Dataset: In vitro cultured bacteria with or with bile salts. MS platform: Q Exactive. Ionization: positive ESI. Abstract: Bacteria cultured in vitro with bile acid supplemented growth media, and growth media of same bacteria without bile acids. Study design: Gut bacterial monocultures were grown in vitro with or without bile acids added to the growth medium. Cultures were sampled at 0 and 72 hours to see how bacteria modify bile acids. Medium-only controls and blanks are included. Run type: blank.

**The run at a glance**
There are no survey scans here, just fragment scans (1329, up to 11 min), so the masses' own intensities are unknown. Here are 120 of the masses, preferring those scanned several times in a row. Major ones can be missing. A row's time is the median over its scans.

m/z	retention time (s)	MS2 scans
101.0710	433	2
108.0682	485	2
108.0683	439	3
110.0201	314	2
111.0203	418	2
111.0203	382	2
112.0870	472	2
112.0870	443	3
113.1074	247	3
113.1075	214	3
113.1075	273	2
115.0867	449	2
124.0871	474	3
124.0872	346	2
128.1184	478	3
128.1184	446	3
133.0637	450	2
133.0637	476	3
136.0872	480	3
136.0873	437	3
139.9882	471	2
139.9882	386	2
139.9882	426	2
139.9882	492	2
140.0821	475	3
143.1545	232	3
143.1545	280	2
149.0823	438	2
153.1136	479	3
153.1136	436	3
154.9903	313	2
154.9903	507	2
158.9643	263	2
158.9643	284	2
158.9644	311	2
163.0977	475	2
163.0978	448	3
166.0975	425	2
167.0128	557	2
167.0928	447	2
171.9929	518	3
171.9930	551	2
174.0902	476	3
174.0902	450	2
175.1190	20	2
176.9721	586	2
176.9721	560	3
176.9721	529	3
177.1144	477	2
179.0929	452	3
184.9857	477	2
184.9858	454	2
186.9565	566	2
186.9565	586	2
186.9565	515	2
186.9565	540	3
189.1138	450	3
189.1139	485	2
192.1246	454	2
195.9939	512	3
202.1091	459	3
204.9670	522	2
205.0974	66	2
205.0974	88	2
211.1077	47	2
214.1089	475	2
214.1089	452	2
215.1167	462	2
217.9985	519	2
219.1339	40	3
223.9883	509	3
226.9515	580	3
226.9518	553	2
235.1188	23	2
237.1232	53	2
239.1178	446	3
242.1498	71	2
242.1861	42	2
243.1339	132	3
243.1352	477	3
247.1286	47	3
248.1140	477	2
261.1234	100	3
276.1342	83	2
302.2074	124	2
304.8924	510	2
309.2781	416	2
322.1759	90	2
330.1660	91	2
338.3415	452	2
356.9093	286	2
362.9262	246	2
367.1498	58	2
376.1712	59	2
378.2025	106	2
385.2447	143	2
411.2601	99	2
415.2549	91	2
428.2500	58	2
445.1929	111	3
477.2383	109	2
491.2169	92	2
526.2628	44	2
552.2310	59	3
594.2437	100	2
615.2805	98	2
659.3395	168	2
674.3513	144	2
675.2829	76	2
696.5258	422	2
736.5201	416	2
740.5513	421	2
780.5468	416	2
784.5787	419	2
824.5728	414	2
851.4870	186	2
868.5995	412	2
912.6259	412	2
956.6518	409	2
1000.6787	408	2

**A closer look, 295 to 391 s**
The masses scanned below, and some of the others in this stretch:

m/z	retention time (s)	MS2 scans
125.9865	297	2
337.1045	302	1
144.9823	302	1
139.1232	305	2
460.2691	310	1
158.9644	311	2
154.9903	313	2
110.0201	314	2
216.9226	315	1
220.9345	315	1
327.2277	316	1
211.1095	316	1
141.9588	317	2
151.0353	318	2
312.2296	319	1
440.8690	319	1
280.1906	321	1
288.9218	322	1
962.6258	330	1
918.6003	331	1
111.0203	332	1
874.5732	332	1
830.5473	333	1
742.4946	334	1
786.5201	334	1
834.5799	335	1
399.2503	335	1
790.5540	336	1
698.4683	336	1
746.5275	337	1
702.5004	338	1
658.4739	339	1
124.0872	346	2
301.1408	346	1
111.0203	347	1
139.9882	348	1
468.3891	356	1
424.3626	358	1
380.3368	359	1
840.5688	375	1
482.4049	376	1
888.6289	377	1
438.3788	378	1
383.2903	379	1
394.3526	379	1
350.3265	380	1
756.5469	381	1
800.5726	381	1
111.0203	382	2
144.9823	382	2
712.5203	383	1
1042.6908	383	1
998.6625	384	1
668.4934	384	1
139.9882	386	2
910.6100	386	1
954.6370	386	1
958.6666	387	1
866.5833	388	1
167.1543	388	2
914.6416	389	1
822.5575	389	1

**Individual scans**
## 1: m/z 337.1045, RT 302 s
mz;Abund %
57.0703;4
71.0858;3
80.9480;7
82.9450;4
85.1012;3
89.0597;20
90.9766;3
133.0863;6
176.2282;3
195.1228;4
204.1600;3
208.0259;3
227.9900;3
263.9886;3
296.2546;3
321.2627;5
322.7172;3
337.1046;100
Composition C18H18NaO5+; not identified further. This ion alone may not settle the call.

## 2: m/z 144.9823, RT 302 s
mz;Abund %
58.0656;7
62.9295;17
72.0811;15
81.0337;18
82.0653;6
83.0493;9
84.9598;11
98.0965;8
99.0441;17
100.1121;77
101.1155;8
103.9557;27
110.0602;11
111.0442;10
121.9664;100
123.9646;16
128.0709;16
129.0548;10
Reads as inorganic or metal-containing ion. A better scan would help confirm this.

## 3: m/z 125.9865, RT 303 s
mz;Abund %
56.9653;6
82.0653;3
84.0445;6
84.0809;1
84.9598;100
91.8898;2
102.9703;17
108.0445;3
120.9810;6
Reads as calcium adduct ion (CaC3H4NO2+).

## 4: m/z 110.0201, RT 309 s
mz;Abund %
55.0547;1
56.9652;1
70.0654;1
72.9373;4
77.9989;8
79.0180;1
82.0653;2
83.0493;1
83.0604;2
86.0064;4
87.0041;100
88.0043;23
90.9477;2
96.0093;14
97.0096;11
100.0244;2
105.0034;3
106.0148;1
Reads as inorganic or metal-containing ion.

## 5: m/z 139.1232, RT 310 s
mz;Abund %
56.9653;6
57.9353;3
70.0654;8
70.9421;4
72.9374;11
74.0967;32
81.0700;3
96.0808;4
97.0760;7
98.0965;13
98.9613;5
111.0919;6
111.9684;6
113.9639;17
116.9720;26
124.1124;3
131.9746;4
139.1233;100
Best ion formula, uncertain: C8H15N2+. The call may need more than this one scan.

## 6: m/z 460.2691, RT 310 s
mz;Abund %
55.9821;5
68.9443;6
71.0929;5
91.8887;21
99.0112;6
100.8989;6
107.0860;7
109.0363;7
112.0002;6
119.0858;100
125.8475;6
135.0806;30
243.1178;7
Best ion formula, uncertain: C26H38NO6+. A better scan would help confirm this.
Annotated peaks: 107.0860 = C8H11+; 119.0858 = C9H11+; 135.0806 = C9H11O+; 243.1178 = C19H15+

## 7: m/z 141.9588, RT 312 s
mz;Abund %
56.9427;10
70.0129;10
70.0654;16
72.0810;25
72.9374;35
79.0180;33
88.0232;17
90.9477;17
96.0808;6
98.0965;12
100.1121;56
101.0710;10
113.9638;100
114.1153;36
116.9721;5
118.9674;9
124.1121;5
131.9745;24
Reads as inorganic or metal-containing ion. A better scan would help confirm this.

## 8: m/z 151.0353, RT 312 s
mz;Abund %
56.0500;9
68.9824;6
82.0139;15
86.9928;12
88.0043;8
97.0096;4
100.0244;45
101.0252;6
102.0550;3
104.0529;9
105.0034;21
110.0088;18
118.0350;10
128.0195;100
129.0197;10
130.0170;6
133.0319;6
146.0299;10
Reads as magnesium adduct ion (MgC5H7N2O2+).

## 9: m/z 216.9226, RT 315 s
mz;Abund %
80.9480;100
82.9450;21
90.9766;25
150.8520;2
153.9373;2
Reads as salt cluster ion (C2O2ClF3Na3+).

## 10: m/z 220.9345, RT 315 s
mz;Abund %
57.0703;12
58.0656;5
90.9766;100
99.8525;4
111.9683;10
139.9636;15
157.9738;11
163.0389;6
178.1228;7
Reads as inorganic or metal-containing ion.

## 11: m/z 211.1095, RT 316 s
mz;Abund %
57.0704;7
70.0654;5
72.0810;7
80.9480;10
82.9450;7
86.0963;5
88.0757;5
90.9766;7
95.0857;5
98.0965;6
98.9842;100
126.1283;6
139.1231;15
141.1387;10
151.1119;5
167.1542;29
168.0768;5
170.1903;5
[M+H]+ of C8H19O4P; a weak lead is Di-n-butyl phosphate, CCCCOP(=O)(O)OCCCC or something close to it. Likely class: Organic phosphoric acids and derivatives.
Annotated peaks: 57.0704 = C4H9+ loss of C4H11O4P; 95.0857 = C7H11+; 98.9842 = H4O4P+ loss of C8H16
Structure candidates for C8H19O4P [M+H]+, most likely first: Di-n-butyl phosphate, CCCCOP(=O)(O)OCCCC 41%; 2-Ethylhexyl dihydrogen phosphate, CCCCC(CC)COP(=O)(O)O 8%; Octyl dihydrogen phosphate, CCCCCCCCOP(=O)(O)O 6%; none of these 45%

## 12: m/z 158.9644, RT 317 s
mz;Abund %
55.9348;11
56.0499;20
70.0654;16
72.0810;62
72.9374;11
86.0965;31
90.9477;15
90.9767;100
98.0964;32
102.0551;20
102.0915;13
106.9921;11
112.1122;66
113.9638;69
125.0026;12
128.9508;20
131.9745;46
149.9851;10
Reads as salt cluster ion. A better scan would help confirm this.

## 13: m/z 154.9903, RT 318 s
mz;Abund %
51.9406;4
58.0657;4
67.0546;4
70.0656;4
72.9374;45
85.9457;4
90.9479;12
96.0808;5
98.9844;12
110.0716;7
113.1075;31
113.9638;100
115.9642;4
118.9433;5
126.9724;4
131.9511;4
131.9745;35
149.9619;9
Reads as inorganic or metal-containing ion.

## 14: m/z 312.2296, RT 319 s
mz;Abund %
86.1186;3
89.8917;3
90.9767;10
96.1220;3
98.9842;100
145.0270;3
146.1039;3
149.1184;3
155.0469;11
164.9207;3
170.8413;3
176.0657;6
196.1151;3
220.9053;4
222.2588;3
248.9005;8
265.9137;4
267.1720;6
Best ion formula, uncertain: C14H35NO4P+. A better scan would help confirm this.
Annotated peaks: 98.9842 = H4O4P+; 155.0469 = C4H12O4P+ loss of C10H23N; 267.1720 = C12H28O4P+ loss of C2H7N

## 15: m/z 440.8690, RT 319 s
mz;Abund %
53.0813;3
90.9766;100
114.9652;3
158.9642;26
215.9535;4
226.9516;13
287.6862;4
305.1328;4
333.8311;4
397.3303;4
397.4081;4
Reads as inorganic or metal-containing ion.

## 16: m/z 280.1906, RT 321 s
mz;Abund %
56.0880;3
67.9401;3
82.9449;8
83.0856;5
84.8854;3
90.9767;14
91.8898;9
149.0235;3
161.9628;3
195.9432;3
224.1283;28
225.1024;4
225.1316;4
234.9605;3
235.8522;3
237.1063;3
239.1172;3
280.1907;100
Best ion formula, uncertain: C16H26NO3+.

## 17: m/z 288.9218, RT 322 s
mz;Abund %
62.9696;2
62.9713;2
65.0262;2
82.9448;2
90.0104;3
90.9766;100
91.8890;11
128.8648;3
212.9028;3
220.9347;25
Reads as inorganic or metal-containing ion.

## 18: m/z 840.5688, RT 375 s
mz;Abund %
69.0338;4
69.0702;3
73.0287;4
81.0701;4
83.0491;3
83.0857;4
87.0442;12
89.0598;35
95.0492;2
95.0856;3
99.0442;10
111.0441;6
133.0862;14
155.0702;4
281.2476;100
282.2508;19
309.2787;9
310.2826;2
Best ion formula, uncertain: C42H82NO15+. The call may need more than this one scan.
Annotated peaks: 83.0857 = C6H11+; 87.0442 = C4H7O2+; 89.0598 = C4H9O2+; 99.0442 = C5H7O2+; 111.0441 = C6H7O2+; 133.0862 = C6H13O3+; 155.0702 = C8H11O3+; 281.2476 = C18H33O2+; 309.2787 = C20H37O2+
Structure candidates for C42H78O15 [M+NH4]+, most likely first: Triton X-100.14, CC(C)(C)CC(C)(C)c1ccc(OCCOCCOCCOCCOCCOCCOCCOCCOCCOCCOCCOCCOCCOCCO)cc1 17%; CCCCCCCCc1ccc(OCCOCCOCCOCCOCCOCCOCCOCCOCCOCCOCCOCCOCCOCCO)cc1 14%; none of these 69%

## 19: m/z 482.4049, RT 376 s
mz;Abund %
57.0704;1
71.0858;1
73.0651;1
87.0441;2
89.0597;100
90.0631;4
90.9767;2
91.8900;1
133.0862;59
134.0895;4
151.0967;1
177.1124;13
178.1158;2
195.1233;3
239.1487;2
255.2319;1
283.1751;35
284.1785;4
Likely formula C25H52O7 ([M+NH4]+, ion C25H56NO7+).
Annotated peaks: 283.1751 = C12H27O7+ loss of C13H29N
Structure candidates for C25H52O7 [M+NH4]+, most likely first: CCCCCCCCCCCCCOCCOCCOCCOCCOCCOCCO 27%; CCCCCCCCCCCC(C)OCCOCCOCCOCCOCCOCCO (in silico) 8%; none of these 65%

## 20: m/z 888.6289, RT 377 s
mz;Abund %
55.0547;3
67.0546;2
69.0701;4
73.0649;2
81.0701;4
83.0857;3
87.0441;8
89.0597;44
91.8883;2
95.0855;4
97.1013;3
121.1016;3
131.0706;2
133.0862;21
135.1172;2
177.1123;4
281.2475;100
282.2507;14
Small ions: 133.0862 C6H13O3+, 89.0597 C4H9O2+, 87.0441 C4H7O2+. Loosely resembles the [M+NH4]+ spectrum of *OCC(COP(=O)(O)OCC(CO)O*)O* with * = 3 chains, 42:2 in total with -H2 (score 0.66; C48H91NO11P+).

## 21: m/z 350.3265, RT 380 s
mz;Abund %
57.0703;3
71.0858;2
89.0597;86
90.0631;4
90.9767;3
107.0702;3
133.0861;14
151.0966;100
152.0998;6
[M+NH4]+ of C19H40O4; a weak lead is 2-[2-(2-tridecoxyethoxy)ethoxy]ethanol, CCCCCCCCCCCCCOCCOCCOCCO or something close to it.
Annotated peaks: 151.0966 = C6H15O4+ loss of C13H29N

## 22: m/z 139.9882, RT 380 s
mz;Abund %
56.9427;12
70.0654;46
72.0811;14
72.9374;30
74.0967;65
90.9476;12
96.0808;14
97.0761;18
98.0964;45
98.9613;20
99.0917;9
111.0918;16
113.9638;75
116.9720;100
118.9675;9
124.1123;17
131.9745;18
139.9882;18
Reads as inorganic or metal-containing ion. A better scan would help confirm this.

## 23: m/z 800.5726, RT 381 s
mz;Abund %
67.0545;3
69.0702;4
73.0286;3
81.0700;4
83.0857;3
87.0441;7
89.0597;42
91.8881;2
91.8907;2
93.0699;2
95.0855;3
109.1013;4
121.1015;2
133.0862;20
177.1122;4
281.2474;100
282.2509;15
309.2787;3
Likely formula C40H78O14 ([M+NH4]+, ion C40H82NO14+).
Annotated peaks: 81.0700 = C6H9+; 87.0441 = C4H7O2+; 89.0597 = C4H9O2+; 133.0862 = C6H13O3+; 177.1122 = C8H17O4+; 281.2474 = C18H33O2+
Structure candidates for C40H78O14 [M+NH4]+, most likely first: CCCCCCC=CCCCCCCCC(=O)OCCOCCOCCOCCOCCOCCOCCOCCOCCOCCOCCOCCO (in silico) 13%; CCCCCCC(O)CC=CCCCCCCCC(=O)OCCOCCOCCOCCOCCOCCOCCOCCOCCOCCOCCO (in silico) 4%; none of these 83%

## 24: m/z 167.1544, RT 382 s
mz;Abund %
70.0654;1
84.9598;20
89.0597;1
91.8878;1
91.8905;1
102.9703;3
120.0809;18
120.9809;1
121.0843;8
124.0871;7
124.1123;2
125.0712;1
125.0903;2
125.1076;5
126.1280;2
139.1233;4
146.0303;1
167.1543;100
Best ion formula, uncertain: C10H19N2+. The call may need more than this one scan.

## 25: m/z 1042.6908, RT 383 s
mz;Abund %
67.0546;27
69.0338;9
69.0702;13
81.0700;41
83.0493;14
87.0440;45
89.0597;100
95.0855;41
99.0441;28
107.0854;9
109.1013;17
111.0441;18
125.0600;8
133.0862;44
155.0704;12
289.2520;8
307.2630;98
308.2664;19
Small ions: 155.0704 C8H11O3+, 133.0862 C6H13O3+, 125.0600 C7H9O2+, 111.0441 C6H7O2+, 109.1013 C8H13+, 107.0854 C8H11+, 99.0441 C5H7O2+, 95.0855 C7H11+, 89.0597 C4H9O2+, 87.0440 C4H7O2+, 83.0493 C5H7O+, 81.0700 C6H9+, 69.0702 C5H9+, 69.0338 C4H5O+, 67.0546 C5H7+.

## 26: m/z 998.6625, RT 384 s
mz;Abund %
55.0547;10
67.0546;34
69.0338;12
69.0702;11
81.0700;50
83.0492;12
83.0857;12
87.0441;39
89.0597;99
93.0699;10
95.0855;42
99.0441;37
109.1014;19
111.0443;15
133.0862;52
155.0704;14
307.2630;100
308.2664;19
Best ion formula, uncertain: C50H96NO18+.
Annotated peaks: 55.0547 = C4H7+; 67.0546 = C5H7+; 69.0338 = C4H5O+; 69.0702 = C5H9+; 81.0700 = C6H9+; 83.0492 = C5H7O+; 83.0857 = C6H11+; 87.0441 = C4H7O2+; 89.0597 = C4H9O2+; 93.0699 = C7H9+; 95.0855 = C7H11+; 99.0441 = C5H7O2+; 109.1014 = C8H13+; 111.0443 = C6H7O2+; 133.0862 = C6H13O3+; 155.0704 = C8H11O3+; 307.2630 = C20H35O2+

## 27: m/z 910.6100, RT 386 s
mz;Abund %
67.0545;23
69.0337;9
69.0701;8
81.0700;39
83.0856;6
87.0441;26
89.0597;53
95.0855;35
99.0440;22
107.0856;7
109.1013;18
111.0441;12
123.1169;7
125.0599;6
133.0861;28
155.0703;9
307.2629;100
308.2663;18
Best ion formula, uncertain: C46H88NO16+.
Annotated peaks: 67.0545 = C5H7+; 69.0337 = C4H5O+; 69.0701 = C5H9+; 81.0700 = C6H9+; 83.0856 = C6H11+; 87.0441 = C4H7O2+; 89.0597 = C4H9O2+; 95.0855 = C7H11+; 99.0440 = C5H7O2+; 107.0856 = C8H11+; 109.1013 = C8H13+; 111.0441 = C6H7O2+; 123.1169 = C9H15+; 125.0599 = C7H9O2+; 133.0861 = C6H13O3+; 155.0703 = C8H11O3+; 307.2629 = C20H35O2+

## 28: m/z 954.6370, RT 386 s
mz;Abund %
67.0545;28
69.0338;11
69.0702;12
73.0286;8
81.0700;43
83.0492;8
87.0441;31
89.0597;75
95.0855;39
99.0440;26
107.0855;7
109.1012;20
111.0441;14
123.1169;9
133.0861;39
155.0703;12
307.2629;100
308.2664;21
Best ion formula, uncertain: C48H92NO17+.
Annotated peaks: 67.0545 = C5H7+; 69.0338 = C4H5O+; 69.0702 = C5H9+; 73.0286 = C3H5O2+; 81.0700 = C6H9+; 83.0492 = C5H7O+; 87.0441 = C4H7O2+; 89.0597 = C4H9O2+; 95.0855 = C7H11+; 99.0440 = C5H7O2+; 107.0855 = C8H11+; 109.1012 = C8H13+; 111.0441 = C6H7O2+; 123.1169 = C9H15+; 133.0861 = C6H13O3+; 155.0703 = C8H11O3+; 307.2629 = C20H35O2+

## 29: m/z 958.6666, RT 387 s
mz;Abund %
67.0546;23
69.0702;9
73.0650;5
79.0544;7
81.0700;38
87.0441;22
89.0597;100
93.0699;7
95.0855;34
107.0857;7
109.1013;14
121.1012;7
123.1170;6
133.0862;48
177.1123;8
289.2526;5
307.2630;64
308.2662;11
Best ion formula, uncertain: C48H96NO17+.
Annotated peaks: 67.0546 = C5H7+; 69.0702 = C5H9+; 73.0650 = C4H9O+; 79.0544 = C6H7+; 81.0700 = C6H9+; 87.0441 = C4H7O2+; 89.0597 = C4H9O2+; 93.0699 = C7H9+; 95.0855 = C7H11+; 107.0857 = C8H11+; 109.1013 = C8H13+; 121.1012 = C9H13+; 123.1170 = C9H15+; 133.0862 = C6H13O3+; 177.1123 = C8H17O4+; 289.2526 = C20H33O+; 307.2630 = C20H35O2+
Structure candidates for C48H92O17 [M+NH4]+, most likely first: CCCCCC=CCC=CCCCCCCCC(=O)OCCOCCOCCOCCOCCOCCOCCOCCOCCOCCOCCOCCOCCOCCOCCO (in silico) 15%; none of these 85%

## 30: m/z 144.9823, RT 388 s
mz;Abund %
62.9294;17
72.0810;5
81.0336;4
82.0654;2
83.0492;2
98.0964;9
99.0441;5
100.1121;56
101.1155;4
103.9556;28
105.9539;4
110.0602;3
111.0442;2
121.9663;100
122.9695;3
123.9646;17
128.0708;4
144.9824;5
Reads as inorganic or metal-containing ion. A better scan would help confirm this.

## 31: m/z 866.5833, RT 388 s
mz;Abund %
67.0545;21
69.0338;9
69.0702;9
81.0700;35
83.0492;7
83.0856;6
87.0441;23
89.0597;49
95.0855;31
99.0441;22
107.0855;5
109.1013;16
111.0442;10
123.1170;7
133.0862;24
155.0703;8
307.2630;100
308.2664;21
Best ion formula, uncertain: C44H84NO15+.
Annotated peaks: 67.0545 = C5H7+; 69.0338 = C4H5O+; 69.0702 = C5H9+; 81.0700 = C6H9+; 83.0492 = C5H7O+; 83.0856 = C6H11+; 87.0441 = C4H7O2+; 89.0597 = C4H9O2+; 95.0855 = C7H11+; 99.0441 = C5H7O2+; 107.0855 = C8H11+; 109.1013 = C8H13+; 111.0442 = C6H7O2+; 123.1170 = C9H15+; 133.0862 = C6H13O3+; 155.0703 = C8H11O3+; 307.2630 = C20H35O2+

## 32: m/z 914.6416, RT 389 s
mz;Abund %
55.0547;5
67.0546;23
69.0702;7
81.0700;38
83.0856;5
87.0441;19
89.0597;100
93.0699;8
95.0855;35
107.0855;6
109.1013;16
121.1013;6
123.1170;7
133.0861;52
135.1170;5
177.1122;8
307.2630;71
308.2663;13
Best ion formula, uncertain: C46H92NO16+.
Annotated peaks: 55.0547 = C4H7+; 67.0546 = C5H7+; 69.0702 = C5H9+; 81.0700 = C6H9+; 83.0856 = C6H11+; 87.0441 = C4H7O2+; 89.0597 = C4H9O2+; 93.0699 = C7H9+; 95.0855 = C7H11+; 107.0855 = C8H11+; 109.1013 = C8H13+; 121.1013 = C9H13+; 123.1170 = C9H15+; 133.0861 = C6H13O3+; 135.1170 = C10H15+; 177.1122 = C8H17O4+; 307.2630 = C20H35O2+
Structure candidates for C46H88O16 [M+NH4]+, most likely first: CCCCCC=CCC=CCCCCCCCC(=O)OCCOCCOCCOCCOCCOCCOCCOCCOCCOCCOCCOCCOCCOCCO (in silico) 12%; none of these 88%

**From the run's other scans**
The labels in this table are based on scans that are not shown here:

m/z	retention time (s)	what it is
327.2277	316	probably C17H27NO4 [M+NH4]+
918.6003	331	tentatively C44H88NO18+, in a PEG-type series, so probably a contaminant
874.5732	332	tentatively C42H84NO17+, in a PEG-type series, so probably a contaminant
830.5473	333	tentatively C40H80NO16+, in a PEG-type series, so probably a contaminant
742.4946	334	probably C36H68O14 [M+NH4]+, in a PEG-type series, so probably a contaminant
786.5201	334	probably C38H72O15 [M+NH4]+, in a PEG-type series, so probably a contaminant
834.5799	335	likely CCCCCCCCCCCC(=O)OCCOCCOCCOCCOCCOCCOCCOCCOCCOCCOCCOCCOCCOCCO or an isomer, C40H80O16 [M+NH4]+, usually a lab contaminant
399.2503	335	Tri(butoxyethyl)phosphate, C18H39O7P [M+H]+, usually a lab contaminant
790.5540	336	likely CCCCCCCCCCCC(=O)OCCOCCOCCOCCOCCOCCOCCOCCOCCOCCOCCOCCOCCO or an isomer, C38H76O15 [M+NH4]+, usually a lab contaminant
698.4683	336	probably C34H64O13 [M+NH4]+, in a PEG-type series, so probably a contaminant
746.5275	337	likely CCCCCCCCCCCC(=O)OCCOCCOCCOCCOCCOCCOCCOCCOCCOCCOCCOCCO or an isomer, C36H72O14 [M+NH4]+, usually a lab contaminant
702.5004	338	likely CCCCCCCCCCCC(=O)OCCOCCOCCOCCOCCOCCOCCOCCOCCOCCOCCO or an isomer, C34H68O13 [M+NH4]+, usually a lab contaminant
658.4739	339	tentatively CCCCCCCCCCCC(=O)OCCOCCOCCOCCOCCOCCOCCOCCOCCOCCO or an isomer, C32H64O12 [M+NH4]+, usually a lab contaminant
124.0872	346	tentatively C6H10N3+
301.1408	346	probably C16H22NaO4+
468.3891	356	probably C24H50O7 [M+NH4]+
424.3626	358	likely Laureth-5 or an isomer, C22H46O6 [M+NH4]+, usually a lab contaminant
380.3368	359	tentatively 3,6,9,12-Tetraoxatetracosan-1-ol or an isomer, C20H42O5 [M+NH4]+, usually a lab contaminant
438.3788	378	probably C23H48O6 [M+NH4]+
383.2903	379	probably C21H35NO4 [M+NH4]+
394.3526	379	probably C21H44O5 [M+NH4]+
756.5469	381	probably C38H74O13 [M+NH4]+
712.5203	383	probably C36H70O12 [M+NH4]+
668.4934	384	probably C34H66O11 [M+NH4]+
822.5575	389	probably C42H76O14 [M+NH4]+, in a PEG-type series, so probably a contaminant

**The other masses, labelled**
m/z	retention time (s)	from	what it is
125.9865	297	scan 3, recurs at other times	probably a calcium adduct ion (perhaps background, or a peak's tail)
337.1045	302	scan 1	probably C18H18NaO5+
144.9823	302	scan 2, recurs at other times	probably an inorganic or metal-containing ion (perhaps background, or a peak's tail)
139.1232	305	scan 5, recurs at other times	tentatively C8H15N2+ (perhaps background, or a peak's tail)
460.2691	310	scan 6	tentatively C26H38NO6+
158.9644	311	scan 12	probably a salt cluster ion
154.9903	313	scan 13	probably an inorganic or metal-containing ion
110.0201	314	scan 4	probably an inorganic or metal-containing ion
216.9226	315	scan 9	probably a salt cluster ion
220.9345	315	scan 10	probably an inorganic or metal-containing ion
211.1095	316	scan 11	tentatively Di-n-butyl phosphate or an isomer, C8H19O4P [M+H]+, usually a lab contaminant
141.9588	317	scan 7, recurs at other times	probably an inorganic or metal-containing ion (perhaps background, or a peak's tail)
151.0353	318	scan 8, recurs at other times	probably a magnesium adduct ion (perhaps background, or a peak's tail)
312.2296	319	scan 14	tentatively C14H35NO4P+
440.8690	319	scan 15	probably an inorganic or metal-containing ion
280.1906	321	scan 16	tentatively C16H26NO3+
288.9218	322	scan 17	probably an inorganic or metal-containing ion
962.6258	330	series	likely an ethoxylated polymer, one of a series with steps of C2H4O
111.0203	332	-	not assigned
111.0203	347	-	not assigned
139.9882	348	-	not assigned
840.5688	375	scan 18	tentatively C42H82NO15+
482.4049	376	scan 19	probably C25H52O7 [M+NH4]+
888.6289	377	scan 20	not assigned
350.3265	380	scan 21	tentatively 2-[2-(2-tridecoxyethoxy)ethoxy]ethanol or an isomer, C19H40O4 [M+NH4]+, usually a lab contaminant
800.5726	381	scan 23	probably C40H78O14 [M+NH4]+
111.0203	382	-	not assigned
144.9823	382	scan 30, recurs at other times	probably an inorganic or metal-containing ion (perhaps background, or a peak's tail)
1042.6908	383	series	likely an ethoxylated polymer, one of a series with steps of C2H4O
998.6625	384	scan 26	tentatively C50H96NO18+, in a PEG-type series, so probably a contaminant
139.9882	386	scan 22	probably an inorganic or metal-containing ion
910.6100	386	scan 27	tentatively C46H88NO16+, in a PEG-type series, so probably a contaminant
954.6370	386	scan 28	tentatively C48H92NO17+, in a PEG-type series, so probably a contaminant
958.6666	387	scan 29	tentatively C48H96NO17+, in a PEG-type series, so probably a contaminant
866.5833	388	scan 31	tentatively C44H84NO15+, in a PEG-type series, so probably a contaminant
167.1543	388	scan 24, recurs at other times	tentatively C10H19N2+ (perhaps background, or a peak's tail)
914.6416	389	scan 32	tentatively C46H92NO16+, in a PEG-type series, so probably a contaminant